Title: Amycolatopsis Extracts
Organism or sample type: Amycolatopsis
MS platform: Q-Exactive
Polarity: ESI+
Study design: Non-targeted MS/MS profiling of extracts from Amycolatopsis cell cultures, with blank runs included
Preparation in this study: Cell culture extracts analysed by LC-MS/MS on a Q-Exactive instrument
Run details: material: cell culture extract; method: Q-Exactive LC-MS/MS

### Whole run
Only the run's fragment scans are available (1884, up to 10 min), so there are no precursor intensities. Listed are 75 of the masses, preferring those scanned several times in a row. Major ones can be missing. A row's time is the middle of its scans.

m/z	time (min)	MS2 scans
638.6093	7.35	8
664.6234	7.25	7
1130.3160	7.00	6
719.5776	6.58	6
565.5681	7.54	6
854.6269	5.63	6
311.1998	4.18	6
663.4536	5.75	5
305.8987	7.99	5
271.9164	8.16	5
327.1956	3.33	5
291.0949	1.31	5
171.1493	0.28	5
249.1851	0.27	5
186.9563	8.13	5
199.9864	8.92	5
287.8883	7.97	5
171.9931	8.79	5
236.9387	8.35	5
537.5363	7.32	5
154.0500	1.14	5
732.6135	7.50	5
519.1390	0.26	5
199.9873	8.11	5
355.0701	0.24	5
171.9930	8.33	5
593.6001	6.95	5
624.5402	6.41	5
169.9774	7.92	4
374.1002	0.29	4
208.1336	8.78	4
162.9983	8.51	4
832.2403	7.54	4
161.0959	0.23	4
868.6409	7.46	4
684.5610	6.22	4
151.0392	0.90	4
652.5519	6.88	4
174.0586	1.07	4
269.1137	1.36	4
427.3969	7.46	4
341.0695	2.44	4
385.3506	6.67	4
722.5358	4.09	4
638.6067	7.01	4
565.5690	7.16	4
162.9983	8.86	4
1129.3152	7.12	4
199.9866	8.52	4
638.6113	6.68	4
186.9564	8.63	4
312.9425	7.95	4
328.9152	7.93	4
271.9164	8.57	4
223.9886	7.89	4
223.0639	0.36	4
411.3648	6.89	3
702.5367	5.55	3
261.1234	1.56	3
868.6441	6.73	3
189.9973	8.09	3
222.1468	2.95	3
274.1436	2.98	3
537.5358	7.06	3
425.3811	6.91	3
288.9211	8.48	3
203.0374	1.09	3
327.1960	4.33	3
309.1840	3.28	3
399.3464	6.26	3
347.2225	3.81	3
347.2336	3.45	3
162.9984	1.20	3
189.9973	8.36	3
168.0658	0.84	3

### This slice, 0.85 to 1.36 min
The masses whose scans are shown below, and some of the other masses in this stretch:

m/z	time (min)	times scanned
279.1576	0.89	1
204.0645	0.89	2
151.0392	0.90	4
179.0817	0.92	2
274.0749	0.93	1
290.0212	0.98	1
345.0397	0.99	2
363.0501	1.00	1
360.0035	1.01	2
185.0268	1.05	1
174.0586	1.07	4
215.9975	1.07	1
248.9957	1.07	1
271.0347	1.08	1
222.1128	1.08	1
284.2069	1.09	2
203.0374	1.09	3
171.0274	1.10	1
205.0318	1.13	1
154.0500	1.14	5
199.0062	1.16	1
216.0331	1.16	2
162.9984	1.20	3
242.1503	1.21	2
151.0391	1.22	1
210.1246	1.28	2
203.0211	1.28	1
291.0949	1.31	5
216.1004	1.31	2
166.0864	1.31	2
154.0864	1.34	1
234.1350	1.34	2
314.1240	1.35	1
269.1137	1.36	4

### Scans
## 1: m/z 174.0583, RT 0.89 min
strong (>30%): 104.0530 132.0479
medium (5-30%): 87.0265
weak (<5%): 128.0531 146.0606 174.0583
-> The ion is C7H12NO2S+. (p = 1.00).
Assigned peaks: m/z 87.0265 C4H7S+; m/z 104.0530 C4H10NS+; m/z 132.0479 C5H10NOS+; m/z 174.0583 precursor

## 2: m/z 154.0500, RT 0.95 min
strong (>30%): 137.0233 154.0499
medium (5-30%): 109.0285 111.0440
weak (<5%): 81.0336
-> The ion is C7H8NO3+. (p = 1.00).
Assigned peaks: m/z 81.0336 C5H5O+; m/z 109.0285 C6H5O2+; m/z 111.0440 C6H7O2+; m/z 137.0233 C7H5O3+; m/z 154.0499 precursor

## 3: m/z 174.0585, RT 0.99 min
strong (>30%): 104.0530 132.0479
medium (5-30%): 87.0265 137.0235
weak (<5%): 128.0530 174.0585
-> Likely formula C7H11NO2S ([M+H]+, ion C7H12NO2S+). (p = 0.84).
Candidates for C7H11NO2S [M+H]+, with the chance of each: N-[(3R,4S)-4-methyl-2-oxothiolan-3-yl]acetamide, CC(=O)NC1C(=O)SCC1C 0.24; not listed 0.76
Assigned peaks: m/z 87.0265 C4H7S+; m/z 104.0530 C4H10NS+; m/z 132.0479 C5H10NOS+; m/z 174.0585 precursor

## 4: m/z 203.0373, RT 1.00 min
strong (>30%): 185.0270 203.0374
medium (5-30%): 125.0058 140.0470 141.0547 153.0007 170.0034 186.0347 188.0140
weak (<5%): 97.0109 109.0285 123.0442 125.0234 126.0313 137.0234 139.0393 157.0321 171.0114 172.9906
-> Likely formula C8H10O4S ([M+H]+, ion C8H11O4S+). (p = 0.95).
Assigned peaks: m/z 109.0285 C6H5O2+; m/z 125.0058 C6H5OS+; m/z 125.0234 C6H5O3+; m/z 137.0234 C7H5O3+; m/z 140.0470 C7H8O3+•; m/z 141.0547 C7H9O3+; m/z 153.0007 C7H5O2S+; m/z 157.0321 C7H9O2S+; m/z 170.0034 C7H6O3S+•; m/z 171.0114 C7H7O3S+; m/z 172.9906 C6H5O4S+; m/z 185.0270 C8H9O3S+; m/z 186.0347 C8H10O3S+•; m/z 188.0140 C7H8O4S+•; m/z 203.0374 precursor

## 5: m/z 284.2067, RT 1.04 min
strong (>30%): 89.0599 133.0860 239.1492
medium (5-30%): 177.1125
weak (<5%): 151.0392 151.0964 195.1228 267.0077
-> [M+NH4]+ of C12H26O6; best candidate, uncertain: 3,6,9,12,15-Pentaoxaheptadecan-1-ol, CCOCCOCCOCCOCCOCCO. (p = 0.54).
Candidates for C12H26O6 [M+NH4]+, with the chance of each: 3,6,9,12,15-Pentaoxaheptadecan-1-ol, CCOCCOCCOCCOCCOCCO 0.54; not listed 0.46
Assigned peaks: m/z 89.0599 C4H9O2+; m/z 133.0860 C6H13O3+; m/z 239.1492 C10H23O6+

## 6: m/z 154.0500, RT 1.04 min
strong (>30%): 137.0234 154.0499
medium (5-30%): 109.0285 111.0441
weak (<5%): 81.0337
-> The ion is C7H8NO3+. (p = 1.00). Class: Benzene and substituted derivatives.
Assigned peaks: m/z 109.0285 C6H5O2+; m/z 111.0441 C6H7O2+; m/z 137.0234 C7H5O3+; m/z 154.0499 precursor

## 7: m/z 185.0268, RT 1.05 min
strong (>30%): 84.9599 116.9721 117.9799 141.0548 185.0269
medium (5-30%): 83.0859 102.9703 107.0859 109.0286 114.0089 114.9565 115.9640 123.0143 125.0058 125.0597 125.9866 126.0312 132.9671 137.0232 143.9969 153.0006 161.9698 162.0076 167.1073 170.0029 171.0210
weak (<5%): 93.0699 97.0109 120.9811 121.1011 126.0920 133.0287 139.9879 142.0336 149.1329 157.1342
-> The ion is C8H9O3S+. This ion alone may not settle the call. Some main peaks are unassigned, so the spectrum may be mixed.

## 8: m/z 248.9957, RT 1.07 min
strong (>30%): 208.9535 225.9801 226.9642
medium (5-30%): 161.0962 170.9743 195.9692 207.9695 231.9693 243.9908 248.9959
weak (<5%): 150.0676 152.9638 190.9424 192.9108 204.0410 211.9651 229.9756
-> Likely inorganic or metal-containing ion. (p = 0.80)

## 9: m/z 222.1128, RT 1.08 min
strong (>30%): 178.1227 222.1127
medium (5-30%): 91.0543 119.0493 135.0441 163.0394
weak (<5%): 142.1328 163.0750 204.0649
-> The ion is C12H16NO3+. (p = 1.00).
Assigned peaks: m/z 91.0543 C7H7+; m/z 119.0493 C8H7O+; m/z 135.0441 C8H7O2+; m/z 163.0394 C9H7O3+; m/z 163.0750 C10H11O2+; m/z 178.1227 C11H16NO+; m/z 222.1127 precursor

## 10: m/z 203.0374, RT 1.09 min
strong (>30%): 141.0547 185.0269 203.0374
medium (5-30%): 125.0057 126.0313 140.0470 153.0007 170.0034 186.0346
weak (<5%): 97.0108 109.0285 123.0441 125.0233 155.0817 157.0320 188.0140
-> Likely formula C8H10O4S ([M+H]+, ion C8H11O4S+). (p = 0.95).
Assigned peaks: m/z 125.0057 C6H5OS+; m/z 141.0547 C7H9O3+; m/z 153.0007 C7H5O2S+; m/z 170.0034 C7H6O3S+•; m/z 185.0269 C8H9O3S+; m/z 203.0374 precursor

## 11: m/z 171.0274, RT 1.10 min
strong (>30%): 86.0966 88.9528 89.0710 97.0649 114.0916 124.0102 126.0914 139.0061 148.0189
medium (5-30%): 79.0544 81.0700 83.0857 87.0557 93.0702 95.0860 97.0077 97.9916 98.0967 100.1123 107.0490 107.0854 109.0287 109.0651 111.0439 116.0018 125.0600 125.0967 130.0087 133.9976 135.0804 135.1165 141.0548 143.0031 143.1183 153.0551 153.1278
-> No confident formula. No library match.

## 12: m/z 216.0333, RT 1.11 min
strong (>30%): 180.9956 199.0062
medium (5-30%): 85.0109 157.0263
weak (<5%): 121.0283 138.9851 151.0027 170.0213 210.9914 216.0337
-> Best ion formula, uncertain: C8H10NO4S+. (p = 0.79).
Assigned peaks: m/z 85.0109 C4H5S+; m/z 180.9956 C8H5O3S+; m/z 199.0062 C8H7O4S+; m/z 216.0337 precursor

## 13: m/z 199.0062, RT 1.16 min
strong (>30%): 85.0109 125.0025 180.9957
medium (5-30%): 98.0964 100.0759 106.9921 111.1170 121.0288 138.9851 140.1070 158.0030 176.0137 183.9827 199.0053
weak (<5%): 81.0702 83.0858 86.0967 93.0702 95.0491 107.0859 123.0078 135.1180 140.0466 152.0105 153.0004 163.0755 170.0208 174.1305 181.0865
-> Likely formula C8H6O4S ([M+H]+, ion C8H7O4S+). (p = 0.82).
Assigned peaks: m/z 85.0109 C4H5S+; m/z 121.0288 C7H5O2+; m/z 158.0030 C6H6O3S+•; m/z 180.9957 C8H5O3S+; m/z 183.9827 C7H4O4S+•; m/z 199.0053 precursor

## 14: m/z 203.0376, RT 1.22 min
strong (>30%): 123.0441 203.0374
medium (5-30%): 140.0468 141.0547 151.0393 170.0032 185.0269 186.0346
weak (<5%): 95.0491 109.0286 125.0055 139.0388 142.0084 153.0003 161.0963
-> Likely formula C8H10O4S ([M+H]+, ion C8H11O4S+). This scan alone may not settle the call. (p = 0.88).
Assigned peaks: m/z 95.0491 C6H7O+; m/z 123.0441 C7H7O2+; m/z 140.0468 C7H8O3+•; m/z 141.0547 C7H9O3+; m/z 151.0393 C8H7O3+; m/z 185.0269 C8H9O3S+; m/z 186.0346 C8H10O3S+•; m/z 203.0374 precursor

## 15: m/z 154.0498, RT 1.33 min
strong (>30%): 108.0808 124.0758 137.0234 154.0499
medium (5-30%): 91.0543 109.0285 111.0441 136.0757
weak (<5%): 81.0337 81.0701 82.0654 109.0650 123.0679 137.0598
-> The ion is C7H8NO3+. (p = 1.00).
Assigned peaks: m/z 81.0337 C5H5O+; m/z 109.0285 C6H5O2+; m/z 111.0441 C6H7O2+; m/z 137.0234 C7H5O3+; m/z 154.0499 precursor

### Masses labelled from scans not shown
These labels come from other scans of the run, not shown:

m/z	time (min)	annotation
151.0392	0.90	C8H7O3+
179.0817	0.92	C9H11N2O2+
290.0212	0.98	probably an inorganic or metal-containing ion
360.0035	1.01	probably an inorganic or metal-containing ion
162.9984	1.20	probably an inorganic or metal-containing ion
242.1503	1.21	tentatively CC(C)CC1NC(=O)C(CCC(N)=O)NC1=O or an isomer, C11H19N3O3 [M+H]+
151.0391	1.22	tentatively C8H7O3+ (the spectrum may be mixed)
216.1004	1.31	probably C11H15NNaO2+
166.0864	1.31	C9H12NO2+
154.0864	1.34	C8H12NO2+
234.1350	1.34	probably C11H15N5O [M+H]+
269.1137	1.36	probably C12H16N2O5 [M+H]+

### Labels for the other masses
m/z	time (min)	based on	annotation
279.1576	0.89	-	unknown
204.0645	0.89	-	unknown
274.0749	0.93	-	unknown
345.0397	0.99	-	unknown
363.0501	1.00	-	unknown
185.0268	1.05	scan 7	probably C8H9O3S+ (the spectrum may be mixed)
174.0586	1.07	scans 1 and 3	probably C7H11NO2S [M+H]+
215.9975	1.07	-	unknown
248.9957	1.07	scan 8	probably an inorganic or metal-containing ion
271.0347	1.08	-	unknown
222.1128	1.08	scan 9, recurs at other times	C12H16NO3+ (perhaps background, or a peak's tail)
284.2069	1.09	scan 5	tentatively 3,6,9,12,15-Pentaoxaheptadecan-1-ol, C12H26O6 [M+NH4]+, usually a lab contaminant
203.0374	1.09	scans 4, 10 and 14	probably C8H10O4S [M+H]+
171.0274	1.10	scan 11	unknown
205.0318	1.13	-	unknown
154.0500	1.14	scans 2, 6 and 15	C7H8NO3+
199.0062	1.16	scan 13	probably C8H6O4S [M+H]+
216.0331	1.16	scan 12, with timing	probably [M+NH4]+ of the molecule that gives 199.0062 (C8H6O4S)
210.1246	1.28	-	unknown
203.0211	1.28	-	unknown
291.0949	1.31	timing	probably [M+Na]+ of the molecule that gives 269.1137 (C12H16N2O5)
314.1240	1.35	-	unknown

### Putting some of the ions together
- At 1.16 min, 2 masses probably come from one molecule, C8H6O4S: 199.0062 [M+H]+ and 216.0331 [M+NH4]+.
- At 1.36 min, 2 masses probably come from one molecule, C12H16N2O5: 269.1137 [M+H]+ and 291.0949 [M+Na]+.